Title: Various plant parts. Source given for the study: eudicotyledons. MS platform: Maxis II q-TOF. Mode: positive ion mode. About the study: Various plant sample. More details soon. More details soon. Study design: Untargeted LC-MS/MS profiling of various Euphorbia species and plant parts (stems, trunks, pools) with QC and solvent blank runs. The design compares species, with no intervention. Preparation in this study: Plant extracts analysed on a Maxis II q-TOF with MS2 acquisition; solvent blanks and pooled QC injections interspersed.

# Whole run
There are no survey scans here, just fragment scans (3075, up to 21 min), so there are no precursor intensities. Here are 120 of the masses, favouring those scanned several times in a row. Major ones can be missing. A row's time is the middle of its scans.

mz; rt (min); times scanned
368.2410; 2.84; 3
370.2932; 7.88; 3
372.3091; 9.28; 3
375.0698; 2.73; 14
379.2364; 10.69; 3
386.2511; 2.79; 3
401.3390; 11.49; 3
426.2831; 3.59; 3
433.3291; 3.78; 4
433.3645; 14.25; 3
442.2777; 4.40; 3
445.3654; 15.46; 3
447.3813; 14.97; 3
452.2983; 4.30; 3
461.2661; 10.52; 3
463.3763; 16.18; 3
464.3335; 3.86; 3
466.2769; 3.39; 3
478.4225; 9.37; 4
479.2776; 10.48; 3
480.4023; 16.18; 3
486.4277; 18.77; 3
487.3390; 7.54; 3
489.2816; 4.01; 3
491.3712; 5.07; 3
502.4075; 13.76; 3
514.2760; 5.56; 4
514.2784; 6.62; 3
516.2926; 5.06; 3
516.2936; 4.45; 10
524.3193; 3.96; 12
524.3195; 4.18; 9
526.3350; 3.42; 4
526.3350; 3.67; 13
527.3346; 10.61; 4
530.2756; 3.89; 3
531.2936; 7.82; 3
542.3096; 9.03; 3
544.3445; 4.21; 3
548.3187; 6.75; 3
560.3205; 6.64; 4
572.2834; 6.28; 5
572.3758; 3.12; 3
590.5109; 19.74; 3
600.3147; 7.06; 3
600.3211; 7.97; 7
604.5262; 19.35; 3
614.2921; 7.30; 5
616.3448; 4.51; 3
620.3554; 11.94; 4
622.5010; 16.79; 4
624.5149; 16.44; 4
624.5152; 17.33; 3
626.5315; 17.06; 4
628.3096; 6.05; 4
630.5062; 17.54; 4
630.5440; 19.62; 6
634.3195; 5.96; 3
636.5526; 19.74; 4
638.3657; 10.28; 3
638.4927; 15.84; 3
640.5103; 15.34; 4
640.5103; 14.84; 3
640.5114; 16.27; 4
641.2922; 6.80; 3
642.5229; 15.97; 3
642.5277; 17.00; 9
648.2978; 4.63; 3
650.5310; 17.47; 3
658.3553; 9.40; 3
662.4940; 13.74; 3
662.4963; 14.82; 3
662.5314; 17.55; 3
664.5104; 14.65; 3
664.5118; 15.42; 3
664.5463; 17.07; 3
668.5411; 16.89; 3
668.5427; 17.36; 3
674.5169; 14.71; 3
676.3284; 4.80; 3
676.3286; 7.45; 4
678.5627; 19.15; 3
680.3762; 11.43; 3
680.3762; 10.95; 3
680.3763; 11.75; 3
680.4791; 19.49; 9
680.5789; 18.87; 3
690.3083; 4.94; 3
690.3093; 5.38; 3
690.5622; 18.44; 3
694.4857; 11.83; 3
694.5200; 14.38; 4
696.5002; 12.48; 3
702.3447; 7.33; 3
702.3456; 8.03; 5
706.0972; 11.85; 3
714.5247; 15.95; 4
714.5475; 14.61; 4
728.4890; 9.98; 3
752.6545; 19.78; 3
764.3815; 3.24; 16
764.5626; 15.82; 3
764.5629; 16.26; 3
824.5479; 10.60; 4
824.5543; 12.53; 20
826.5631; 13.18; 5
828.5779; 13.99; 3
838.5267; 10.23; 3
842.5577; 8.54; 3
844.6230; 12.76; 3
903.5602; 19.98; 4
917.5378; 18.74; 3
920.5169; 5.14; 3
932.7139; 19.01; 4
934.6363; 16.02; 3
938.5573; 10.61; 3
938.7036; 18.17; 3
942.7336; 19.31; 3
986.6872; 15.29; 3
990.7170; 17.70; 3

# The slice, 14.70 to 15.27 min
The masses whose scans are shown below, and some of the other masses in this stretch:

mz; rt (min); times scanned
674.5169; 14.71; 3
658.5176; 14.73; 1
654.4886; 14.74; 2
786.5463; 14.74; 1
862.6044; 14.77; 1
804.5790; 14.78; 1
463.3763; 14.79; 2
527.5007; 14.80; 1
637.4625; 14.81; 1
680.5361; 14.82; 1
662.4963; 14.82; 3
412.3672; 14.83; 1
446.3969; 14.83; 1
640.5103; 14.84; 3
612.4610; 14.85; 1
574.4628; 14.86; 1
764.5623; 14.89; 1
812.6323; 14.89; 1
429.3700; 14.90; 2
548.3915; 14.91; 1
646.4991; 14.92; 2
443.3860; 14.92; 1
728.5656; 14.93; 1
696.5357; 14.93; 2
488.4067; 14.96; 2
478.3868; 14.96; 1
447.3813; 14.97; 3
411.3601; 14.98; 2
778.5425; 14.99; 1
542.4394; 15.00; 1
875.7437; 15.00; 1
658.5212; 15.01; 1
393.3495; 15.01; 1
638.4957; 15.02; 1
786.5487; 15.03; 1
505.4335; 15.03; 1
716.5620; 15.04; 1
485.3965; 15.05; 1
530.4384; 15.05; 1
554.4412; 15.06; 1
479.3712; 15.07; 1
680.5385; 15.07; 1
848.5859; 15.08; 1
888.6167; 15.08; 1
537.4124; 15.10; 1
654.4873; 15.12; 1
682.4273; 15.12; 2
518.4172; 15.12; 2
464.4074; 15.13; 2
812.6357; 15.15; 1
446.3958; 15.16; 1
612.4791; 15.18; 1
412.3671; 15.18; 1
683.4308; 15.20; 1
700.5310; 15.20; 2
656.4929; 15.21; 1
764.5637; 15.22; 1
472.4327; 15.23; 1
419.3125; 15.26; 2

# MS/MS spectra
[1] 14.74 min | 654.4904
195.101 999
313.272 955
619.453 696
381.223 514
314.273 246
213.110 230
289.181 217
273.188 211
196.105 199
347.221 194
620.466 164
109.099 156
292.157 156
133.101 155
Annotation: Best ion formula, uncertain: C37H68NO8+. A better scan would help confirm this.
Annotated peaks: 620.466 C37H64O7+•; 619.453 C37H63O7+ (loss of H2O + NH3); 347.221 C21H31O4+; 313.272 C19H37O3+; 289.181 C21H23N+•; 195.101 C11H15O3+

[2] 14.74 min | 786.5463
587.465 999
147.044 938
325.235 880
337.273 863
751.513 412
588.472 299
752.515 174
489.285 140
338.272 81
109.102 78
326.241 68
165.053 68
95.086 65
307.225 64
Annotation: Precursor loses H2O + NH3 to 751.513. Low-mass fragments fit 95.086 C7H11+.

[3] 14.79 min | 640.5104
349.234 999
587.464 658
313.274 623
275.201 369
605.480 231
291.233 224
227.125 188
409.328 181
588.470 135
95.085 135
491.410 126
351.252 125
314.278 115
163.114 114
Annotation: Best ion formula, uncertain: C37H70NO7+.
Annotated peaks: 605.480 C37H65O6+ (loss of H2O + NH3); 587.464 C37H63O5+ (loss of 2 H2O + NH3); 491.410 C31H55O4+ (loss of C6H15NO3); 409.328 C25H45O4+; 351.252 C21H35O4+; 349.234 C21H33O4+; 313.274 C19H37O3+; 275.201 C18H27O2+; 95.085 C7H11+

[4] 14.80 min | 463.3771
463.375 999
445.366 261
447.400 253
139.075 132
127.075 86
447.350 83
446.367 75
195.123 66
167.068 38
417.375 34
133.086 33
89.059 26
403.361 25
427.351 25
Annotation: Best ion formula, uncertain: C29H51O4+. A better scan would help confirm this.

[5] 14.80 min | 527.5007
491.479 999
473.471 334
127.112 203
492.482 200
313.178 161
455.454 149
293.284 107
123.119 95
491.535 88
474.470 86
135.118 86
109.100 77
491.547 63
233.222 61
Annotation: Best ion formula, uncertain: C33H67O4+.
Annotated peaks: 491.479 C33H63O2+ (loss of 2 H2O); 473.471 C33H61O+ (loss of 3 H2O); 127.112 C8H15O+; 109.100 C8H13+

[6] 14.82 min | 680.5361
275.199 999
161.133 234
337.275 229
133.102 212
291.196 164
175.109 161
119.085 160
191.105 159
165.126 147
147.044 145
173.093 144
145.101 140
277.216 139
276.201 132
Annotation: Low-mass fragments fit 119.085 C9H11+.

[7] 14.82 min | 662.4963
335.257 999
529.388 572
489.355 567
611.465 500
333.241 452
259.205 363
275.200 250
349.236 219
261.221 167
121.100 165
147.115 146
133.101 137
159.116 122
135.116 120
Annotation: Best ion formula, uncertain: C37H69NNaO7+. This ion alone may not settle the call.
Annotated peaks: 489.355 C28H50NaO5+ (loss of C9H19NO2); 335.257 C21H35O3+; 275.200 C18H27O2+; 261.221 C18H29O+; 259.205 C18H27O+

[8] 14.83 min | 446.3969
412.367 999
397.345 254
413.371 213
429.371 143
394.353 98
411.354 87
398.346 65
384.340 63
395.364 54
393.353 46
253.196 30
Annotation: Ion C29H52NO2+, likely [M+NH4]+ of C29H48O2; structure open.
Annotated peaks: 429.371 C29H49O2+ (loss of NH3); 412.367 C29H48O+•; 397.345 C28H45O+

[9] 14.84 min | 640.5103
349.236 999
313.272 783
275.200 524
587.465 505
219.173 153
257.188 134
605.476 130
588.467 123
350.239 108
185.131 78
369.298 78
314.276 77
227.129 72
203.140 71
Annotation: Best ion formula, uncertain: C37H70NO7+.
Annotated peaks: 605.476 C37H65O6+ (loss of H2O + NH3); 587.465 C37H63O5+ (loss of 2 H2O + NH3); 369.298 C22H41O4+; 349.236 C21H33O4+; 313.272 C19H37O3+; 275.200 C18H27O2+; 257.188 C18H25O+; 219.173 C15H23O+

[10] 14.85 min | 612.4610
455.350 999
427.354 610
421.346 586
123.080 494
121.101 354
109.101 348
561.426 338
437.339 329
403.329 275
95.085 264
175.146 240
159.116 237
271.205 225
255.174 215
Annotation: Best ion formula, uncertain: C38H62NO5+. A better scan would help confirm this.
Annotated peaks: 455.350 C30H47O3+ (loss of C8H15NO2); 437.339 C30H45O2+ (loss of C8H17NO3); 427.354 C29H47O2+ (loss of C9H15NO3); 421.346 C30H45O+ (loss of C8H17NO4); 271.205 C19H27O+; 255.174 C18H23O+; 123.080 C8H11O+; 109.101 C8H13+; 95.085 C7H11+

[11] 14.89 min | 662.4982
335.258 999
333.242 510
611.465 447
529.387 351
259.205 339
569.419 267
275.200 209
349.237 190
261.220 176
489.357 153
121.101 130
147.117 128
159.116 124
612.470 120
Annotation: Best ion formula, uncertain: C39H68NO7+.
Annotated peaks: 569.419 C36H57O5+; 529.387 C33H53O5+ (loss of C6H15NO2); 489.357 C30H49O5+ (loss of C9H19NO2); 349.237 C21H33O4+; 335.258 C21H35O3+; 333.242 C21H33O3+; 275.200 C18H27O2+; 261.220 C18H29O+; 259.205 C18H27O+

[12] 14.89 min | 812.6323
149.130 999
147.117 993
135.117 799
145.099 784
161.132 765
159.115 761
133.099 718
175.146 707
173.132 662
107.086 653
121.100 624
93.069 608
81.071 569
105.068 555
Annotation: Low-mass fragments fit 173.132 C13H17+, 107.086 C8H11+, 93.069 C7H9+.

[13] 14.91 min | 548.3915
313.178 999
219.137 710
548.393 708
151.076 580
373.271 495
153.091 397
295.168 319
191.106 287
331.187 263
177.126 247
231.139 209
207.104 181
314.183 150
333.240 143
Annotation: Low-mass fragments fit 151.076 C9H11O2+.

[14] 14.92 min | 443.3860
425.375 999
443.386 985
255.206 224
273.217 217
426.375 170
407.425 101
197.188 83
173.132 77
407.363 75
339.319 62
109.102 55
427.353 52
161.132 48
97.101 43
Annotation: Ion C30H51O2+, likely [M+H]+ of C30H50O2; structure open. A better scan would help confirm this.
Annotated peaks: 443.386 C30H51O2+ precursor; 425.375 C30H49O+ (loss of H2O); 173.132 C13H17+; 97.101 C7H13+

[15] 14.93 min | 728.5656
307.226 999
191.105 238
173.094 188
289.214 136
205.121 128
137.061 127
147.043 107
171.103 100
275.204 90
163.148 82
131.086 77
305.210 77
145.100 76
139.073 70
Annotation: Low-mass fragments fit 163.148 C12H19+.

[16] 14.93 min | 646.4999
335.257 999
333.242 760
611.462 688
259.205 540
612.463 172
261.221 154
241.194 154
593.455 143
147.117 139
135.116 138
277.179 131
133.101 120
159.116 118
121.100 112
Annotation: Best ion formula, uncertain: C39H68NO6+.
Annotated peaks: 611.462 C39H63O5+ (loss of H2O + NH3); 593.455 C39H61O4+ (loss of 2 H2O + NH3); 335.257 C21H35O3+; 333.242 C21H33O3+; 277.179 C17H25O3+; 261.221 C18H29O+; 259.205 C18H27O+; 241.194 C18H25+

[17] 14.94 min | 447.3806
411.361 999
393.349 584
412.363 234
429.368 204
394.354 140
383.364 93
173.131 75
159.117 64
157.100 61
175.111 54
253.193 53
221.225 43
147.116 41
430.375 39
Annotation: Ion C29H51O3+, likely [M+H]+ of C29H50O3; structure open. Likely class: Steroids and steroid derivatives.
Annotated peaks: 411.361 C29H47O+ (loss of 2 H2O); 393.349 C29H45+ (loss of 3 H2O); 221.225 C16H29+; 175.111 C12H15O+; 173.131 C13H17+

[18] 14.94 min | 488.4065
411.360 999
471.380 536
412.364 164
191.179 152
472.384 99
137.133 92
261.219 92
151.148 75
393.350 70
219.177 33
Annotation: Ion C31H54NO3+, likely [M+NH4]+ of C31H50O3; structure open.
Annotated peaks: 471.380 C31H51O3+ (loss of NH3); 411.360 C29H47O+ (loss of C2H7NO2); 393.350 C29H45+; 261.219 C18H29O+; 191.179 C14H23+; 151.148 C11H19+; 137.133 C10H17+

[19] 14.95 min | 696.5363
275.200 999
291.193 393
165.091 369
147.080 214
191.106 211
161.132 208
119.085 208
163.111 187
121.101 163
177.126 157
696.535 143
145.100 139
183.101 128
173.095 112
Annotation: Best ion formula, uncertain: C40H74NO8+. A better scan would help confirm this.
Annotated peaks: 696.535 C40H74NO8+ precursor; 291.193 C18H27O3+; 275.200 C18H27O2+; 191.106 C12H15O2+; 183.101 C10H15O3+; 177.126 C12H17O+; 173.095 C12H13O+; 165.091 C10H13O2+; 163.111 C11H15O+; 147.080 C10H11O+; 119.085 C9H11+

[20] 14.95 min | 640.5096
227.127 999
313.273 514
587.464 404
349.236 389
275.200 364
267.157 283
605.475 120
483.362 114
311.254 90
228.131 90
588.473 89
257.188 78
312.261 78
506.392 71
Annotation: Best ion formula, uncertain: C37H70NO7+.
Annotated peaks: 605.475 C37H65O6+ (loss of H2O + NH3); 587.464 C37H63O5+ (loss of 2 H2O + NH3); 349.236 C21H33O4+; 313.273 C19H37O3+; 275.200 C18H27O2+; 267.157 C15H23O4+; 257.188 C18H25O+; 227.127 C12H19O4+

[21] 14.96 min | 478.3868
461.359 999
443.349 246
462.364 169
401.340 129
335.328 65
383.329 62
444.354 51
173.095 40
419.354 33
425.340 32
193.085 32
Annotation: Ion C29H52NO4+, likely [M+NH4]+ of C29H48O4; structure open.
Annotated peaks: 461.359 C29H49O4+ (loss of NH3); 443.349 C29H47O3+ (loss of H2O + NH3); 401.340 C27H45O2+ (loss of C2H7NO2); 383.329 C27H43O+; 335.328 C23H43O+ (loss of C6H9NO3)

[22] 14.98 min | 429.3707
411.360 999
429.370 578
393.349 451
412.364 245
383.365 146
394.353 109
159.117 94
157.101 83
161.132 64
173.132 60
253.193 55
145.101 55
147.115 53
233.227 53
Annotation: Ion C29H49O2+, likely [M+H]+ of C29H48O2; structure open.
Structure candidates for C29H48O2 [M+H]+, most likely first: CCC(CCC(C)C1CCC2C3C(=O)C=C4CC(O)CCC4(C)C3CCC12C)C(C)C (0.11); CCC(CCC(C)C1CCC2C3C(C=O)=C4CC(O)CCC4(C)C3CCC12C)C(C)C (0.08); Stigmastane-3,6-dione, CCC(CCC(C)C1CCC2C3CC(=O)C4CC(=O)CCC4(C)C3CCC12C)C(C)C (0.04); none of these (0.77)
Annotated peaks: 429.370 C29H49O2+ precursor; 411.360 C29H47O+ (loss of H2O); 393.349 C29H45+ (loss of 2 H2O); 383.365 C28H47+ (loss of CH2O2); 233.227 C17H29+ (loss of C12H20O2); 173.132 C13H17+; 157.101 C12H13+

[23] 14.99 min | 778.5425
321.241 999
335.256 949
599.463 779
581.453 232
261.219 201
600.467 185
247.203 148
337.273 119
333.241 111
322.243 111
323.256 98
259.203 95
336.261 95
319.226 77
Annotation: MGDG 17:3_18:3, C44H72O10, [M+NH4]+; monogalactosyldiacylglycerol by its class-specific fragments.
Annotated peaks: 599.463 C38H63O5+ (loss of C6H13NO5); 581.453 C38H61O4+ (loss of C6H15NO6); 337.273 C21H37O3+; 335.256 C21H35O3+; 333.241 C21H33O3+; 323.256 C20H35O3+; 321.241 C20H33O3+; 319.226 C20H31O3+

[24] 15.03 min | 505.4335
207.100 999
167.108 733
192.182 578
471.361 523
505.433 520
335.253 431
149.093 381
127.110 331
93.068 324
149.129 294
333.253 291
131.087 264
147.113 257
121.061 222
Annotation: Best ion formula, uncertain: C31H57N2O3+. This ion alone may not settle the call.

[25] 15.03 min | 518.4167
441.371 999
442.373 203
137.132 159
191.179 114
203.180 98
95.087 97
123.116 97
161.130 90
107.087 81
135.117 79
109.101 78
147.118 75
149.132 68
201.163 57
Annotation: Ion C32H56NO4+, likely [M+NH4]+ of C32H52O4; structure open. Likely class: Prenol lipids.
Annotated peaks: 441.371 C30H49O2+ (loss of C2H7NO2); 203.180 C15H23+; 201.163 C15H21+; 191.179 C14H23+; 149.132 C11H17+; 137.132 C10H17+; 123.116 C9H15+; 109.101 C8H13+

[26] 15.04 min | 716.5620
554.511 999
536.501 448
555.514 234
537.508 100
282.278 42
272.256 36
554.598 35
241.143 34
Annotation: The ion is C40H78NO9+.
Annotated peaks: 554.511 C34H68NO4+ (loss of C6H10O5); 536.501 C34H66NO3+ (loss of C6H12O6); 282.278 C18H36NO+

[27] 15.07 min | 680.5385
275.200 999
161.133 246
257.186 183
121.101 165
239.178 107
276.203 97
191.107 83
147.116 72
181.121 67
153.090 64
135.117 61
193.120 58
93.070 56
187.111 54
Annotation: Low-mass fragments fit 93.070 C7H9+.

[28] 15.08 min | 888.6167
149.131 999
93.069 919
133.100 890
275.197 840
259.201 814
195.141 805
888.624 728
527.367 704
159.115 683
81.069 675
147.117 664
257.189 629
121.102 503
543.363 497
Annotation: Low-mass fragments fit 149.131 C11H17+, 93.069 C7H9+, 81.069 C6H9+.

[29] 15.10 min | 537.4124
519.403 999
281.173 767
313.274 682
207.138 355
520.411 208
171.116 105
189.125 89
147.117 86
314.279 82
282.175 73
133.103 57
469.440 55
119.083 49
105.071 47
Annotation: Best ion formula, uncertain: C32H57O6+.
Annotated peaks: 520.411 C32H56O5+•; 519.403 C32H55O5+ (loss of H2O); 313.274 C19H37O3+; 281.173 C16H25O4+; 207.138 C13H19O2+; 171.116 C13H15+

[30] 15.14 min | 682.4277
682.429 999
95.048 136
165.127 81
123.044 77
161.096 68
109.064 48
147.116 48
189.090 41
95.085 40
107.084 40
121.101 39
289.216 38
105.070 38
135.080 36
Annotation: Low-mass fragments fit 165.127 C11H17O+, 107.084 C8H11+, 105.070 C8H9+, 95.085 C7H11+. Ranked ion formulas (unconfirmed): C40H60NO8+, score 0.23.

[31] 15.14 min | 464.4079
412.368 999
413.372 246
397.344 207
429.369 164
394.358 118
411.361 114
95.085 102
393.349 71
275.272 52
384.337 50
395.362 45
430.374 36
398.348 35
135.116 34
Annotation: Ion C29H54NO3+, likely [M+NH4]+ of C29H50O3; structure open. Likely class: Steroids and steroid derivatives.
Annotated peaks: 429.369 C29H49O2+ (loss of H2O + NH3); 412.368 C29H48O+•; 411.361 C29H47O+ (loss of 2 H2O + NH3); 397.344 C28H45O+; 394.358 C29H46+•; 393.349 C29H45+; 275.272 C20H35+ (loss of C9H19NO3); 95.085 C7H11+

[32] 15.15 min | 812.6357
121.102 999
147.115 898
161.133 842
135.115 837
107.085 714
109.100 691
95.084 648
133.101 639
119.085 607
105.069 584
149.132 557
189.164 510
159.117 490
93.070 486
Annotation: Best ion formula, uncertain: C50H86NO7+.
Annotated peaks: 149.132 C11H17+; 119.085 C9H11+; 107.085 C8H11+; 105.069 C8H9+; 95.084 C7H11+; 93.070 C7H9+

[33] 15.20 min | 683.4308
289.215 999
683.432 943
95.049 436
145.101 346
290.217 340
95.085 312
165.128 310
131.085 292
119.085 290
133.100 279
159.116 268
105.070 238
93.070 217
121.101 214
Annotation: Low-mass fragments fit 165.128 C11H17O+, 131.085 C10H11+, 119.085 C9H11+, 105.070 C8H9+, 95.085 C7H11+, 93.070 C7H9+. Ranked ion formulas (unconfirmed): C37H63O11+, score 0.31.

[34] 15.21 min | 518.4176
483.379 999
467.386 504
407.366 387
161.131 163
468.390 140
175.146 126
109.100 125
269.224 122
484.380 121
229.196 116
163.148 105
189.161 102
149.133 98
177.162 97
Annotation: Ion C32H56NO4+, likely [M+NH4]+ of C32H52O4; structure open.
Annotated peaks: 483.379 C32H51O3+ (loss of H2O + NH3); 407.366 C30H47+; 269.224 C20H29+; 163.148 C12H19+; 149.133 C11H17+; 109.100 C8H13+

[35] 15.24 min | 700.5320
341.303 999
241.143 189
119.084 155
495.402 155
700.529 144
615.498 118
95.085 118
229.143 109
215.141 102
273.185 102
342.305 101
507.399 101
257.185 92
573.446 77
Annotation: Best ion formula, uncertain: C39H74NO9+.
Annotated peaks: 700.529 C39H74NO9+ precursor; 495.402 C30H55O5+; 341.303 C21H41O3+; 273.185 C18H25O2+; 241.143 C13H21O4+; 229.143 C12H21O4+; 119.084 C9H11+; 95.085 C7H11+

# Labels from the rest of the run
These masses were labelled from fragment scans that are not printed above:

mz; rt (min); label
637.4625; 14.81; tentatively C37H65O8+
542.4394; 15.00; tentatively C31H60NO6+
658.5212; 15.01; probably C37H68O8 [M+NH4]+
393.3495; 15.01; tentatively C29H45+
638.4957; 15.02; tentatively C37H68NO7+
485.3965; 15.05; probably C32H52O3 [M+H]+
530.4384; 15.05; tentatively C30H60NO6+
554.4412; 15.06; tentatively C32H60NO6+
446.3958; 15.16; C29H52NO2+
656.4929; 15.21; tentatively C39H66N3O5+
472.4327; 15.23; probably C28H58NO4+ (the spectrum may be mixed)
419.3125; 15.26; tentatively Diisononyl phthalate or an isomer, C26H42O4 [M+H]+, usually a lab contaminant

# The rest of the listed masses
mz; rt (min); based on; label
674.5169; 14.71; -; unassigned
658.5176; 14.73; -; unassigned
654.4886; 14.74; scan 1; tentatively C37H68NO8+
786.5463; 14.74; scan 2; unassigned
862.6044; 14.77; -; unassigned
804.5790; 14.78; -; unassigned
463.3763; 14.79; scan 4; tentatively C29H51O4+
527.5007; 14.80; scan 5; tentatively C33H67O4+
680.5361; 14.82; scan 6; unassigned
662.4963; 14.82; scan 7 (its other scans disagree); tentatively C37H69NNaO7+
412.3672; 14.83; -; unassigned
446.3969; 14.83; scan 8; probably C29H48O2 [M+NH4]+
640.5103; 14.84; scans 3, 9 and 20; tentatively C37H70NO7+
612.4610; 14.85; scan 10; tentatively C38H62NO5+
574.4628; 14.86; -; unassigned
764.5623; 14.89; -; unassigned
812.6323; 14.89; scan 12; unassigned
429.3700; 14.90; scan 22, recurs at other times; probably C29H48O2 [M+H]+ (perhaps background, or a peak's tail)
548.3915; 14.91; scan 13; unassigned
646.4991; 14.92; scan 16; tentatively C39H68NO6+
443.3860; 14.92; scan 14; probably C30H50O2 [M+H]+
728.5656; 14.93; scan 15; unassigned
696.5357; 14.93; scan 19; tentatively C40H74NO8+
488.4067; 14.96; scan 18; probably C31H50O3 [M+NH4]+
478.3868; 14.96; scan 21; probably C29H48O4 [M+NH4]+
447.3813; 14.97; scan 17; probably C29H50O3 [M+H]+
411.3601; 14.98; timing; probably [M+H-2H2O]+ of the molecule that gives 447.3813 (C29H50O3)
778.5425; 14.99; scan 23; MGDG 17:3_18:3, C44H72O10 [M+NH4]+
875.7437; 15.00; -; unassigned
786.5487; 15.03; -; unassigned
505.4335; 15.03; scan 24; tentatively C31H57N2O3+
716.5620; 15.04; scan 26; C40H78NO9+
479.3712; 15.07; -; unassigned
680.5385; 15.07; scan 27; unassigned
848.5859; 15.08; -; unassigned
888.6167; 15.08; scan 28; unassigned
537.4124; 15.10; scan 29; tentatively C32H57O6+
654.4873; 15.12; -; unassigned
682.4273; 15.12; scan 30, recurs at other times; unassigned (perhaps background, or a peak's tail)
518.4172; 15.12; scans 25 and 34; probably C32H52O4 [M+NH4]+
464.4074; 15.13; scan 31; probably C29H50O3 [M+NH4]+
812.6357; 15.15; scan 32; tentatively C50H86NO7+
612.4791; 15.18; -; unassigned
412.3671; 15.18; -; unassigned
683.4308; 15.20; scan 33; unassigned
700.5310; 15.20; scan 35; tentatively C39H74NO9+
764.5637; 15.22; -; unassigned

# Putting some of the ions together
- At 14.97 min, 2 masses probably come from one molecule, C29H50O3: 447.3813 [M+H]+ and 411.3601 [M+H-2H2O]+.